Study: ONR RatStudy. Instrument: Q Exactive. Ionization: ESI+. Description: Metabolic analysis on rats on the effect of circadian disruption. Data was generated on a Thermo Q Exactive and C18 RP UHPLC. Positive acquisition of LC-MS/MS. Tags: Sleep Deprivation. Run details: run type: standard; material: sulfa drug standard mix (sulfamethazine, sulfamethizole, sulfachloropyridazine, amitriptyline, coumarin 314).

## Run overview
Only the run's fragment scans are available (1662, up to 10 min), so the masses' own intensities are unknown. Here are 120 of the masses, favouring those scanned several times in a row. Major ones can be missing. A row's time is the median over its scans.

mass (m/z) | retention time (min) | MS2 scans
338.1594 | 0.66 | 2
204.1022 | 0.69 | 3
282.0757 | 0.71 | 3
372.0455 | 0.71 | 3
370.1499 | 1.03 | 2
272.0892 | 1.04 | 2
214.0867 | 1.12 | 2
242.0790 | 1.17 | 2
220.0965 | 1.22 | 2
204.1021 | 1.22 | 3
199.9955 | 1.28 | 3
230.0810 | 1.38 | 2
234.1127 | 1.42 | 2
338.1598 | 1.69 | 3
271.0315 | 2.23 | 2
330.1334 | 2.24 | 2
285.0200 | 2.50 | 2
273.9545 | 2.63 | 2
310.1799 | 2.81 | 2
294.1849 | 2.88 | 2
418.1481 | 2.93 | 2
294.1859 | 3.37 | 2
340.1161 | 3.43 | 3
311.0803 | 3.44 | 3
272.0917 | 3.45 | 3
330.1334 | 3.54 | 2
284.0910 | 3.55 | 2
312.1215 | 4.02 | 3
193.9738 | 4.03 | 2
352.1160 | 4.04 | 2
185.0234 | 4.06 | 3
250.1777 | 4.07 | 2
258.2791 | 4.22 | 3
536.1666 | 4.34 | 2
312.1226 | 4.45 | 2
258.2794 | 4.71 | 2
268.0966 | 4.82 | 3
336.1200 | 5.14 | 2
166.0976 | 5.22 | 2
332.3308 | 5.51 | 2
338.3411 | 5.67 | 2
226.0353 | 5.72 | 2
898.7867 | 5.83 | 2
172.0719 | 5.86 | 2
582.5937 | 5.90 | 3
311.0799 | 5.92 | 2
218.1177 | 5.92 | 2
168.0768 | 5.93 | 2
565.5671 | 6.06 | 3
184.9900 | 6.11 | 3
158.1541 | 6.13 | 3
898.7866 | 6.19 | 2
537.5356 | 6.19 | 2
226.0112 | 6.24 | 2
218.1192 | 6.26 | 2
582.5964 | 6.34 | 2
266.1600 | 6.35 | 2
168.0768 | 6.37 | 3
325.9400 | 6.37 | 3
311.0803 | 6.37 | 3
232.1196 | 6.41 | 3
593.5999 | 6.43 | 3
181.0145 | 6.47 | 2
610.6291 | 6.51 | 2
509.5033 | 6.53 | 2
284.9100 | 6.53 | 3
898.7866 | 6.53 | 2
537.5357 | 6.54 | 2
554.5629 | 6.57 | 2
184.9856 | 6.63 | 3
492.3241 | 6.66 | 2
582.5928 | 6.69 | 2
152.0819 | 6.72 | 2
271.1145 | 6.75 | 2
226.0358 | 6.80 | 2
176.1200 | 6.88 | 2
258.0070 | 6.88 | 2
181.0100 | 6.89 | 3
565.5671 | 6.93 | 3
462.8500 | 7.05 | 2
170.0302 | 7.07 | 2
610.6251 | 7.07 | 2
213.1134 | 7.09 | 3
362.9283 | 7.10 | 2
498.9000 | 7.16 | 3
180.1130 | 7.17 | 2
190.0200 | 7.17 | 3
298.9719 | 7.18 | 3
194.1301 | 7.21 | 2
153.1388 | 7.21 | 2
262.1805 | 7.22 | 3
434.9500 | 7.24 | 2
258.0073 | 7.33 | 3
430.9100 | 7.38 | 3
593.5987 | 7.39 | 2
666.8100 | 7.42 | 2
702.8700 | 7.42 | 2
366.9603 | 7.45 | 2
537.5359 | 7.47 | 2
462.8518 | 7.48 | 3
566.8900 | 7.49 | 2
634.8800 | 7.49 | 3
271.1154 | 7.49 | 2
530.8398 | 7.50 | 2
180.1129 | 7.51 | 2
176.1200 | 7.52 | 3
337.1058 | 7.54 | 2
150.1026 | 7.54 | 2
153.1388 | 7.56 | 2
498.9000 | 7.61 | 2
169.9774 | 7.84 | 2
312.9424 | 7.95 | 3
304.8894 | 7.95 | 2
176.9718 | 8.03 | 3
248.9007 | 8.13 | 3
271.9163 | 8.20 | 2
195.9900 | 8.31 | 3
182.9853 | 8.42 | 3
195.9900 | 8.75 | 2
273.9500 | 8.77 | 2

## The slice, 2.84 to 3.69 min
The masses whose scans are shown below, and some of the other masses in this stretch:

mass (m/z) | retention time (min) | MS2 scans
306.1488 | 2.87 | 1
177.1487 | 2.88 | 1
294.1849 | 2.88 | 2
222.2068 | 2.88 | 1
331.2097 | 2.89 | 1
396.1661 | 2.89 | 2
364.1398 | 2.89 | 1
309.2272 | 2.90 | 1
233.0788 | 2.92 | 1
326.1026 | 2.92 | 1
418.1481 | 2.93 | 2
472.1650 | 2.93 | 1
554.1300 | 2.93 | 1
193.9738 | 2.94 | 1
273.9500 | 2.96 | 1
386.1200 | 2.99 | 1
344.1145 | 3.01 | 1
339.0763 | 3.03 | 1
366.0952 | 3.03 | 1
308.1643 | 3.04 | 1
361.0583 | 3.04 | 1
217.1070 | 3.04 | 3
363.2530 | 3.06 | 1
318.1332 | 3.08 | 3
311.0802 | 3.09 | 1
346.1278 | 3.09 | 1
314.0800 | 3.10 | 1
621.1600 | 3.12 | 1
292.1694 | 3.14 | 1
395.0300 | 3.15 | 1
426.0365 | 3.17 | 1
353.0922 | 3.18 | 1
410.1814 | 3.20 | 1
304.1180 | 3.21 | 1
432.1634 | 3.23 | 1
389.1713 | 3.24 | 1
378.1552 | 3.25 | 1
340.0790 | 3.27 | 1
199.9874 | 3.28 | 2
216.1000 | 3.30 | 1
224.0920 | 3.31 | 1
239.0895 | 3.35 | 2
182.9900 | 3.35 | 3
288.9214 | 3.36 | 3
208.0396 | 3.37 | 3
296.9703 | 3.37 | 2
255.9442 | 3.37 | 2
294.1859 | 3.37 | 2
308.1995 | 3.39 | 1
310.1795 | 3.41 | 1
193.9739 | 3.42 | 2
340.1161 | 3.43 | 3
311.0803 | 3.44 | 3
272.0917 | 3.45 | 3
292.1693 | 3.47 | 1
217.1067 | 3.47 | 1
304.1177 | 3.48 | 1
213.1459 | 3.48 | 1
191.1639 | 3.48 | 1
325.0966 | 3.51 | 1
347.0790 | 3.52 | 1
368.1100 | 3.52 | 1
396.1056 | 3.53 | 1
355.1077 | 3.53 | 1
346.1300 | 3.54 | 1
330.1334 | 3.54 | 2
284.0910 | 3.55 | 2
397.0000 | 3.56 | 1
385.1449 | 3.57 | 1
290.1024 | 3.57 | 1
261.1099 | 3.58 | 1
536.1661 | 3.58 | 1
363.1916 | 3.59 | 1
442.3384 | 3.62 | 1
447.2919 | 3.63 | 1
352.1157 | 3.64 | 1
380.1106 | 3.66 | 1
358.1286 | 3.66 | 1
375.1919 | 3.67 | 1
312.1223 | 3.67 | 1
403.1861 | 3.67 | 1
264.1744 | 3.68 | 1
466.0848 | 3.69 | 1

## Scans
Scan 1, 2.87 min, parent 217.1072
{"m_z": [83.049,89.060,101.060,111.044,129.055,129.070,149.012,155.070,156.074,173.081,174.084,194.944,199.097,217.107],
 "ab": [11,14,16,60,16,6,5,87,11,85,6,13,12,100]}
The ion is C10H17O5+. (p = 0.99).
Peak assignments:
  83.049: C5H7O+
  89.060: C4H9O2+
  101.060: C5H9O2+
  111.044: C6H7O2+
  129.055: C6H9O3+ (loss of C4H8O2)
  155.070: C8H11O3+ (loss of C2H6O2)
  173.081: C8H13O4+ (loss of C2H4O)
  199.097: C10H15O4+ (loss of H2O)
  217.107: precursor

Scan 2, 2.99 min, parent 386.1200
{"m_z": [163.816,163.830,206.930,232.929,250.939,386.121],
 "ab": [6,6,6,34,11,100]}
Tentative composition C18H21NNaO7+. Another ion of the same compound would help confirm this.

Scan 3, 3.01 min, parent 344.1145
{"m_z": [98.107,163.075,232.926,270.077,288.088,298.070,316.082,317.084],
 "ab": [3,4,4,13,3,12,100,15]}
Likely formula C18H17NO6 ([M+H]+, ion C18H18NO6+). (p = 0.76).
Peak assignments:
  270.077: C15H12NO4+ (loss of C3H6O2)
  298.070: C16H12NO5+ (loss of C2H6O)
  316.082: C16H14NO6+ (loss of C2H4)

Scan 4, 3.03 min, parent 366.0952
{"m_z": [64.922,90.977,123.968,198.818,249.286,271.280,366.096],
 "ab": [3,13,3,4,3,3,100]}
Elutes with scan 3, and the two masses fit one molecule, C18H17NO6, as [M+H]+ there and [M+Na]+ here. The ion is then C18H17NNaO6+.

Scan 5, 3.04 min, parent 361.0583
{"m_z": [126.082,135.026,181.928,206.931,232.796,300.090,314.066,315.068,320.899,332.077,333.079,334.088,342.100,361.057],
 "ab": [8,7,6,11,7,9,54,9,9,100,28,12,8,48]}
The ion is C13H14N4NaO5S+. Another ion of the same compound would help confirm this. Much of the strong signal is not assigned to this ion.

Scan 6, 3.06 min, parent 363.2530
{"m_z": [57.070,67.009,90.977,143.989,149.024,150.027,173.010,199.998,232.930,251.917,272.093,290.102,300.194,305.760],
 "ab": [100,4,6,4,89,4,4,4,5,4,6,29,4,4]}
Likely formula C22H34O4 ([M+H]+, ion C22H35O4+). This scan alone may not settle the call. (p = 0.77).
Peak assignments:
  57.070: C4H9+
  149.024: C8H5O3+

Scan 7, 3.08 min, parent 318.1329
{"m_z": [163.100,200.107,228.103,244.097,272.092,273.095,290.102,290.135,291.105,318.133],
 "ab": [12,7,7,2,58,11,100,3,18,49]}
Likely formula C17H19NO5 ([M+H]+, ion C17H20NO5+). (p = 0.88).
Peak assignments:
  200.107: C13H14NO+
  228.103: C14H14NO2+ (loss of C3H6O3)
  272.092: C15H14NO4+ (loss of C2H6O)
  290.102: C15H16NO5+ (loss of C2H4)
  318.133: precursor

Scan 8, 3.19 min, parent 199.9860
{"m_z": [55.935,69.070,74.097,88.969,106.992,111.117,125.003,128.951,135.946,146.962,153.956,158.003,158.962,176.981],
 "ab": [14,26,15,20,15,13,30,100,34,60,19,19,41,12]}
Likely inorganic or metal-containing ion. (p = 0.80)

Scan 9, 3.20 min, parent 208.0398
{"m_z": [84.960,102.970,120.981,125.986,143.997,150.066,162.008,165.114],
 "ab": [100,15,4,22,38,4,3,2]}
Probably not a sample metabolite as such: calcium adduct ion, CaC7H10N3O2+. (p = 0.80)

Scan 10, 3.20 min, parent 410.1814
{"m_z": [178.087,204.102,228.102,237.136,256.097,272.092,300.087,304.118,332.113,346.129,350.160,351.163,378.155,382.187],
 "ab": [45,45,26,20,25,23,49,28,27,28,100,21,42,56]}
Likely formula C20H27NO8 ([M+H]+, ion C20H28NO8+). (p = 0.85).
Peak assignments:
  178.087: C10H12NO2+
  204.102: C12H14NO2+
  228.102: C14H14NO2+
  304.118: C16H18NO5+
  332.113: C17H18NO6+
  346.129: C18H20NO6+
  350.160: C18H24NO6+ (loss of C2H4O2)
  378.155: C19H24NO7+ (loss of CH4O)
  382.187: C19H28NO7+ (loss of CO)

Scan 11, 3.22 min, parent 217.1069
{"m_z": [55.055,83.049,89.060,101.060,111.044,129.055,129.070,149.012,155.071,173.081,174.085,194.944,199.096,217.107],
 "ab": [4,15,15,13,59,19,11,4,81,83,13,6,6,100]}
The ion is C10H17O5+. (p = 0.99).
Peak assignments:
  55.055: C4H7+
  83.049: C5H7O+
  89.060: C4H9O2+
  101.060: C5H9O2+
  111.044: C6H7O2+
  129.055: C6H9O3+ (loss of C4H8O2)
  155.071: C8H11O3+ (loss of C2H6O2)
  173.081: C8H13O4+ (loss of C2H4O)
  199.096: C10H15O4+ (loss of H2O)
  217.107: precursor

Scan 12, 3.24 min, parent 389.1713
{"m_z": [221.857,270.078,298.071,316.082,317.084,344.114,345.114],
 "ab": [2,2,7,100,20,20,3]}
Tentative composition C20H25N2O6+. (p = 0.55).
Peak assignments:
  316.082: C16H14NO6+ (loss of C4H11N)
  344.114: C18H18NO6+ (loss of C2H7N)

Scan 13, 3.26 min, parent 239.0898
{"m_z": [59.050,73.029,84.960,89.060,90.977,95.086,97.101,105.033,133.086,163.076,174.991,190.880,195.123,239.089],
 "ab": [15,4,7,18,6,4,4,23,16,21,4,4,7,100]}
[M+Na]+ of C10H16O5; best candidate, uncertain: Lactone G (AA-DEG), O=C1CCCCC(=O)OCCOCCO1. Another ion of the same compound would help confirm this. (p = 0.58).
Peak assignments:
  59.050: C3H7O+
  73.029: C3H5O2+
  89.060: C4H9O2+
  95.086: C7H11+
  97.101: C7H13+
  105.033: C7H5O+
  133.086: C6H13O3+
  163.076: C10H11O2+
  239.089: precursor

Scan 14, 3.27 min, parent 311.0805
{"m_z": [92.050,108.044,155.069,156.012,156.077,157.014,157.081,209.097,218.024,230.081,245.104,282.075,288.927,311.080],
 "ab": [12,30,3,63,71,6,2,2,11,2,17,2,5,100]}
Sulfadimethoxine, C12H14N4O4S, [M+H]+, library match (level 2). SMILES S(=O)(=O)(Nc1cc(OC)nc(OC)n1)c1ccc(N)cc1 Ambiguous: Sulfadoxine (COc1ncnc(NS(=O)(=O)c2ccc(N)cc2)c1OC) fits too.
Peak assignments:
  92.050: C6H6N+
  108.044: C6H6NO+
  156.012: C6H6NO2S+
  156.077: C6H10N3O2+
  218.024: C6H8N3O4S+ (loss of C6H7N)
  245.104: C12H13N4O2+ (loss of H2O2S)
  311.080: precursor

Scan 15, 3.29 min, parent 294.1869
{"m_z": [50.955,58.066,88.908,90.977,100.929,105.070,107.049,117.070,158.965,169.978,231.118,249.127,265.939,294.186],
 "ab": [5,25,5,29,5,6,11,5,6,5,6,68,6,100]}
Likely formula C20H23NO ([M+H]+, ion C20H24NO+). (p = 0.94).
Peak assignments:
  58.066: C3H8N+
  105.070: C8H9+
  107.049: C7H7O+
  117.070: C9H9+
  231.118: C18H15+
  249.127: C18H17O+ (loss of C2H7N)
  294.186: precursor

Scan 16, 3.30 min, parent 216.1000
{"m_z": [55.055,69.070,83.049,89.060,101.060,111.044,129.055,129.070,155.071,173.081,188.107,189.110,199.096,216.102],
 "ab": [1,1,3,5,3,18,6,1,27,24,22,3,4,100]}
Tentative composition C13H14NO2+.

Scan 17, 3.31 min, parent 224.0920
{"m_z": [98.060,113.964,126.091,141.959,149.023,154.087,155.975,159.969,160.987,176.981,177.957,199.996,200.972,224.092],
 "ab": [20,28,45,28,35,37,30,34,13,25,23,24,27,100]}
Likely formula C11H13NO4 ([M+H]+, ion C11H14NO4+).

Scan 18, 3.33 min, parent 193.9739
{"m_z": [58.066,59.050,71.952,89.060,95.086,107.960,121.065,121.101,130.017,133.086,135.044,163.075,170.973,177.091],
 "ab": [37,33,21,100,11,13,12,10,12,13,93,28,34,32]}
Unassigned.

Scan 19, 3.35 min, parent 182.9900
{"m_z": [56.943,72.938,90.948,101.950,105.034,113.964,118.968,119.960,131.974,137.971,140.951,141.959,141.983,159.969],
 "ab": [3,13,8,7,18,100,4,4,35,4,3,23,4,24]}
Likely inorganic or metal-containing ion. (p = 0.80)

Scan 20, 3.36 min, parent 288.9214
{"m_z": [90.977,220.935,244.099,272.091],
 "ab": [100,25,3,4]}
Likely inorganic or metal-containing ion. (p = 0.80)

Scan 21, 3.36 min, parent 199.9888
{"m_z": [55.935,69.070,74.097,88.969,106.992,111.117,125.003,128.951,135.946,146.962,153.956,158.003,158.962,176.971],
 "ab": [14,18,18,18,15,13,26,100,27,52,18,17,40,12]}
Likely inorganic or metal-containing ion. (p = 0.80)

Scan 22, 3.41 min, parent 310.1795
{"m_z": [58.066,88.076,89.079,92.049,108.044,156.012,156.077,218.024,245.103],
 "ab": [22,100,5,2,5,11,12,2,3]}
Tentative composition C20H24NO2+. (p = 0.68).
Peak assignments:
  58.066: C3H8N+
  88.076: C4H10NO+
  108.044: C6H6NO+

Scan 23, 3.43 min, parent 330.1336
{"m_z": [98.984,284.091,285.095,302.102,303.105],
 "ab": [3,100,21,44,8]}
Likely formula C18H19NO5 ([M+H]+, ion C18H20NO5+). (p = 0.98).
Peak assignments:
  284.091: C16H14NO4+ (loss of C2H6O)
  302.102: C16H16NO5+ (loss of C2H4)

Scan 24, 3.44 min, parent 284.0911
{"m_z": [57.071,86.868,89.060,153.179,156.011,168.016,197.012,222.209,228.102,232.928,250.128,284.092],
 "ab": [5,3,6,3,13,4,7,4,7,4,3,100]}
By mass alone: 89.060 C4H9O2+, 57.071 C4H9+. Possible markers: 89.060 (polyethylene glycol unit).

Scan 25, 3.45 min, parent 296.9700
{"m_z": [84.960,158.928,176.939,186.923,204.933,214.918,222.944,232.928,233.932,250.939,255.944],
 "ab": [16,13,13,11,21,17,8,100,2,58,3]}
Likely inorganic or metal-containing ion. (p = 0.80)

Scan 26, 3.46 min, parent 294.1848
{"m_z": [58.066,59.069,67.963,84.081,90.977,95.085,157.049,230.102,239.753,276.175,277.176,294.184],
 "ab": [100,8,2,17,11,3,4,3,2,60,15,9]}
[M+H]+ of C20H23NO; best candidate, uncertain: E-10-Hydroxyamitriptyline, CN(C)CCC=C1c2ccccc2CC(O)c2ccccc21. (p = 0.68).
Candidates for C20H23NO [M+H]+, with the chance of each:
  E-10-Hydroxyamitriptyline, CN(C)CCC=C1c2ccccc2CC(O)c2ccccc21, p=0.68
  CN(C)CCCC1(O)c2ccccc2C=Cc2ccccc21, p=0.07
  not listed, p=0.25
Peak assignments:
  58.066: C3H8N+
  84.081: C5H10N+
  276.175: C20H22N+ (loss of H2O)
  294.184: precursor

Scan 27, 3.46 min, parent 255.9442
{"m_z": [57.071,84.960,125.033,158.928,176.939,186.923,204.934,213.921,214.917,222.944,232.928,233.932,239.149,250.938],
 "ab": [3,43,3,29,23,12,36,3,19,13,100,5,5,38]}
Likely inorganic or metal-containing ion. (p = 0.80)

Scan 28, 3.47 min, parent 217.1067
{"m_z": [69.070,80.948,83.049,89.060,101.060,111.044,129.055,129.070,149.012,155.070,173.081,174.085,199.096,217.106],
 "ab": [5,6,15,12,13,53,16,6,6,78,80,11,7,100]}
Tentatively Lactone G (AA-DEG), O=C1CCCCC(=O)OCCOCCO1 or a related isomer (C10H16O5, [M+H]+). (p = 0.62).
Candidates for C10H16O5 [M+H]+, with the chance of each:
  Lactone G (AA-DEG), O=C1CCCCC(=O)OCCOCCO1, p=0.49
  not listed, p=0.51
Peak assignments:
  69.070: C5H9+
  83.049: C5H7O+
  89.060: C4H9O2+
  101.060: C5H9O2+
  111.044: C6H7O2+
  129.055: C6H9O3+ (loss of C4H8O2)
  155.070: C8H11O3+ (loss of C2H6O2)
  173.081: C8H13O4+ (loss of C2H4O)
  199.096: C10H15O4+ (loss of H2O)
  217.106: precursor

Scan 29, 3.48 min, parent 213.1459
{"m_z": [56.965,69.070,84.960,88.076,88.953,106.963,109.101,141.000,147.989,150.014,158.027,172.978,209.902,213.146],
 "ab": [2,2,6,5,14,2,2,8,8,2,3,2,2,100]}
The ion is C10H22NaO3+. Another ion of the same compound would help confirm this.

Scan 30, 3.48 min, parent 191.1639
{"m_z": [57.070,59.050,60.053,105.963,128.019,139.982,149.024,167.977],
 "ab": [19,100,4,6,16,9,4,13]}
Likely formula C10H22O3 ([M+H]+, ion C10H23O3+). (p = 0.99). Likely class: Organooxygen compounds.
Candidates for C10H22O3 [M+H]+, with the chance of each:
  1-(1-butoxypropan-2-yloxy)propan-2-ol, CCCCOCC(C)OCC(C)O, p=0.21
  3-(3-butoxypropoxy)propan-1-ol, CCCCOCCCOCCCO (in silico), p=0.05
  2-(2-butoxypropoxy)propan-1-ol, CCCCOC(C)COC(C)CO, p=0.04
  not listed, p=0.70
Peak assignments:
  57.070: C4H9+
  59.050: C3H7O+

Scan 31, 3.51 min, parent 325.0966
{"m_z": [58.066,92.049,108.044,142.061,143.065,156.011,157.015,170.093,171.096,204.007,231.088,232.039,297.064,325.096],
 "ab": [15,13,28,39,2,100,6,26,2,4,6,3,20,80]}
Likely formula C13H16N4O4S ([M+H]+, ion C13H17N4O4S+). (p = 0.99).
Candidates for C13H16N4O4S [M+H]+, with the chance of each:
  CCOc1nc(NS(=O)(=O)c2ccc(N)cc2)cc(OC)n1 (in silico), p=0.09
  CCOc1cc(NS(=O)(=O)c2ccc(N)cc2)nc(OC)n1 (in silico), p=0.05
  CCOc1cc(OC)nc(NS(=O)(=O)c2ccc(N)cc2)n1 (in silico), p=0.03
  not listed, p=0.83
Peak assignments:
  58.066: C3H8N+
  92.049: C6H6N+
  108.044: C6H6NO+
  142.061: C5H8N3O2+
  156.011: C6H6NO2S+
  170.093: C7H12N3O2+
  231.088: C11H11N4O2+ (loss of C2H6O2S)
  297.064: C11H13N4O4S+ (loss of C2H4)
  325.096: precursor

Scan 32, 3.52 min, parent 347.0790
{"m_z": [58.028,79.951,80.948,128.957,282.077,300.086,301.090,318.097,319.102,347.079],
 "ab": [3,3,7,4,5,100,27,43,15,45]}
Appears at about the same time as scan 31, and the two masses fit one molecule, C13H16N4O4S, as [M+H]+ there and [M+Na]+ here. So this ion is probably C13H16N4NaO4S+.

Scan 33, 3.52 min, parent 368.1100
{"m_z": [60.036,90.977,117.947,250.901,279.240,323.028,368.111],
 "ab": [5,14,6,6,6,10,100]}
The ion is C18H19NNaO6+. Another ion of the same compound would help confirm this.

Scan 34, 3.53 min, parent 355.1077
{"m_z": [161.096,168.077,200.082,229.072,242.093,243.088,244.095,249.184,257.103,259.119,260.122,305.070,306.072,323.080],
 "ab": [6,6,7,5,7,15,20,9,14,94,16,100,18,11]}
Likely formula C14H18N4O5S ([M+H]+, ion C14H19N4O5S+). (p = 0.96).
Peak assignments:
  161.096: C11H13O+
  168.077: C7H10N3O2+
  200.082: C11H10N3O+
  229.072: C11H9N4O2+
  242.093: C13H12N3O2+
  243.088: C12H11N4O2+
  244.095: C9H14N3O5+
  257.103: C13H13N4O2+
  259.119: C13H15N4O2+ (loss of CH4O3S)
  305.070: C13H13N4O3S+
  323.080: C13H15N4O4S+ (loss of CH4O)

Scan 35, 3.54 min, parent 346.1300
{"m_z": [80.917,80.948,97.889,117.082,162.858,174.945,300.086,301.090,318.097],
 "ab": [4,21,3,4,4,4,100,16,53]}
Likely formula C18H19NO6 ([M+H]+, ion C18H20NO6+). (p = 0.94).
Peak assignments:
  300.086: C16H14NO5+ (loss of C2H6O)
  318.097: C16H16NO6+ (loss of C2H4)

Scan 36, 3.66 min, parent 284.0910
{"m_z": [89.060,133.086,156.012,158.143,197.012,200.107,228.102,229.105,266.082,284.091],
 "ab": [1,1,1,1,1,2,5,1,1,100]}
Precursor ion composition C16H14NO4+; no structure assigned.
Peak assignments:
  200.107: C13H14NO+ (loss of C3O3)
  228.102: C14H14NO2+ (loss of C2O2)
  266.082: C16H12NO3+ (loss of H2O)
  284.091: precursor

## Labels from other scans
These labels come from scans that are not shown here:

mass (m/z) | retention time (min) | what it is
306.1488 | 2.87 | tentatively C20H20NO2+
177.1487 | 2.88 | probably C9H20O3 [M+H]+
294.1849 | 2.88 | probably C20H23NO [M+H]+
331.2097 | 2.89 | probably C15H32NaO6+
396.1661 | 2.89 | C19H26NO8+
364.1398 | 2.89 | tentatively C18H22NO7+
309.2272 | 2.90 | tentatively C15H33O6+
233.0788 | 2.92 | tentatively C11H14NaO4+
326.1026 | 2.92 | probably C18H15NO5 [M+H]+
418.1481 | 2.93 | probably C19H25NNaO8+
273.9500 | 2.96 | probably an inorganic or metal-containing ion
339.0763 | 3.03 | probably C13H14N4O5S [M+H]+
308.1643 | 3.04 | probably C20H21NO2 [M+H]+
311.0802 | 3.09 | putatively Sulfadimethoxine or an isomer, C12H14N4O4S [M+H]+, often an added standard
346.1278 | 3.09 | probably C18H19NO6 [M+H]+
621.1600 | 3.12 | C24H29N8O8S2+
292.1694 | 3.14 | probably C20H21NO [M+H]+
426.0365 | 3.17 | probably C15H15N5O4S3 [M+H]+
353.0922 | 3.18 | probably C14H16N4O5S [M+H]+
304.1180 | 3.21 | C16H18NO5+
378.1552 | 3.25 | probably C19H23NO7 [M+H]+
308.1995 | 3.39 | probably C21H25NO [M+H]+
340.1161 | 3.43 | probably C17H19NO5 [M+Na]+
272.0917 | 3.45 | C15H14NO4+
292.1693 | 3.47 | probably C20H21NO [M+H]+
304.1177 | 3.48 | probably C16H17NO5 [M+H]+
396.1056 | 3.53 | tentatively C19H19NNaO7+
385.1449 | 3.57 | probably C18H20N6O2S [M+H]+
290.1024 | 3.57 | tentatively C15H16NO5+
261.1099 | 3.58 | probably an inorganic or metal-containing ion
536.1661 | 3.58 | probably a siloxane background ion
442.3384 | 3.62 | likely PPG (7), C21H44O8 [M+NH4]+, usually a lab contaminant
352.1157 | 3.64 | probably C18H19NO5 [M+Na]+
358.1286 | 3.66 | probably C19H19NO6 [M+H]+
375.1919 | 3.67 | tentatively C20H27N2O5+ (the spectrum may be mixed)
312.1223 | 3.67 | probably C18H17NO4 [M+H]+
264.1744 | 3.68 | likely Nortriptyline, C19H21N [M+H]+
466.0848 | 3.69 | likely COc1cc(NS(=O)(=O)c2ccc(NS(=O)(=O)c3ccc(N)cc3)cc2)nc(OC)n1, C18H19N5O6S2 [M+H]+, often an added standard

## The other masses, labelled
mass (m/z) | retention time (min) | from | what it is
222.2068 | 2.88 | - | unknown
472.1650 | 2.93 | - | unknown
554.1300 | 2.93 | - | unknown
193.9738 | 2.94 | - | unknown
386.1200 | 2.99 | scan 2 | tentatively C18H21NNaO7+
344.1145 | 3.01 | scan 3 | probably C18H17NO6 [M+H]+
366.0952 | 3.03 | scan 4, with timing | probably [M+Na]+ of the molecule that gives 344.1145 (C18H17NO6)
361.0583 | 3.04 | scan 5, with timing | probably [M+Na]+ of the molecule that gives 339.0763 (C13H14N4O5S)
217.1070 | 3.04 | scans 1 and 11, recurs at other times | C10H17O5+ (perhaps background, or a peak's tail)
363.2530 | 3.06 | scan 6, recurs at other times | probably C22H34O4 [M+H]+ (perhaps background, or a peak's tail)
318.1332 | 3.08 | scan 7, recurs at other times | probably C17H19NO5 [M+H]+ (perhaps background, or a peak's tail)
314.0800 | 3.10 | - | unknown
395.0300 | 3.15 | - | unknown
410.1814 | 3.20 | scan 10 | probably C20H27NO8 [M+H]+
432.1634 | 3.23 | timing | probably [M+Na]+ of the molecule that gives 410.1814 (C20H27NO8)
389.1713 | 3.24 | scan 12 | tentatively C20H25N2O6+
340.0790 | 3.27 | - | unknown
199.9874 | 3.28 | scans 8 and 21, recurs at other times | probably an inorganic or metal-containing ion (perhaps background, or a peak's tail)
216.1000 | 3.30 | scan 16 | tentatively C13H14NO2+
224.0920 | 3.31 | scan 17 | probably C11H13NO4 [M+H]+
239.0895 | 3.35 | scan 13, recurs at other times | tentatively Lactone G (AA-DEG), C10H16O5 [M+Na]+, usually a lab contaminant (perhaps background, or a peak's tail)
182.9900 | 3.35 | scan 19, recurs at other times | probably an inorganic or metal-containing ion (perhaps background, or a peak's tail)
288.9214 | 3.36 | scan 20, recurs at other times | probably an inorganic or metal-containing ion (perhaps background, or a peak's tail)
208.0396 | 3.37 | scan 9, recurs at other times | probably a calcium adduct ion (perhaps background, or a peak's tail)
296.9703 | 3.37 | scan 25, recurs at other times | probably an inorganic or metal-containing ion (perhaps background, or a peak's tail)
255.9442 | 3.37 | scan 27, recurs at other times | probably an inorganic or metal-containing ion (perhaps background, or a peak's tail)
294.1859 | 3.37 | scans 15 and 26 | tentatively E-10-Hydroxyamitriptyline, C20H23NO [M+H]+
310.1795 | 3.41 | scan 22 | tentatively C20H24NO2+
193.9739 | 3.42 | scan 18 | unknown
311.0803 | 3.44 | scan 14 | putatively Sulfadimethoxine or an isomer, C12H14N4O4S [M+H]+, often an added standard
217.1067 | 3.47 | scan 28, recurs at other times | tentatively Lactone G (AA-DEG) or an isomer, C10H16O5 [M+H]+, usually a lab contaminant (perhaps background, or a peak's tail)
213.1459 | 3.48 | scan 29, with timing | probably [M+Na]+ of the molecule that gives 191.1639 (C10H22O3)
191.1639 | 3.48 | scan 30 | probably C10H22O3 [M+H]+
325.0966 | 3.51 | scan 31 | probably C13H16N4O4S [M+H]+
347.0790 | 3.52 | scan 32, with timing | probably [M+Na]+ of the molecule that gives 325.0966 (C13H16N4O4S)
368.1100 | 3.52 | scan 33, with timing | probably [M+Na]+ of the molecule that gives 346.1300 (C18H19NO6)
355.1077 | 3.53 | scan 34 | probably C14H18N4O5S [M+H]+
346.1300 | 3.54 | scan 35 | probably C18H19NO6 [M+H]+
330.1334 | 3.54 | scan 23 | probably C18H19NO5 [M+H]+
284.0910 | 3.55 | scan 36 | C16H14NO4+
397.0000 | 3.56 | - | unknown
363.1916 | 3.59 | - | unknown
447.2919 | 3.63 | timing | probably [M+Na]+ of the molecule that gives 442.3384 (likely PPG (7)), usually a lab contaminant
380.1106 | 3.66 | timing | probably [M+Na]+ of the molecule that gives 358.1286 (C19H19NO6)
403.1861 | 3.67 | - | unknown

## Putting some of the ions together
- At 3.01 min, 2 masses probably come from one molecule, C18H17NO6: 344.1145 [M+H]+ and 366.0952 [M+Na]+.
- At 3.03 min, 2 masses probably come from one molecule, C13H14N4O5S: 339.0763 [M+H]+ and 361.0583 [M+Na]+.
- At 3.20 min, 2 masses probably come from one molecule, C20H27NO8: 410.1814 [M+H]+ and 432.1634 [M+Na]+.
- At 3.48 min, 2 masses probably come from one molecule, C10H22O3: 191.1639 [M+H]+ and 213.1459 [M+Na]+.
- At 3.51 min, 2 masses probably come from one molecule, C13H16N4O4S: 325.0966 [M+H]+ and 347.0790 [M+Na]+.
- At 3.54 min, 2 masses probably come from one molecule, C18H19NO6: 346.1300 [M+H]+ and 368.1100 [M+Na]+.
- At 3.62 min, 2 masses probably come from one molecule, likely PPG (7) (C21H44O8), usually a lab contaminant: 442.3384 [M+NH4]+ and 447.2919 [M+Na]+.
- At 3.66 min, 2 masses probably come from one molecule, C19H19NO6: 358.1286 [M+H]+ and 380.1106 [M+Na]+.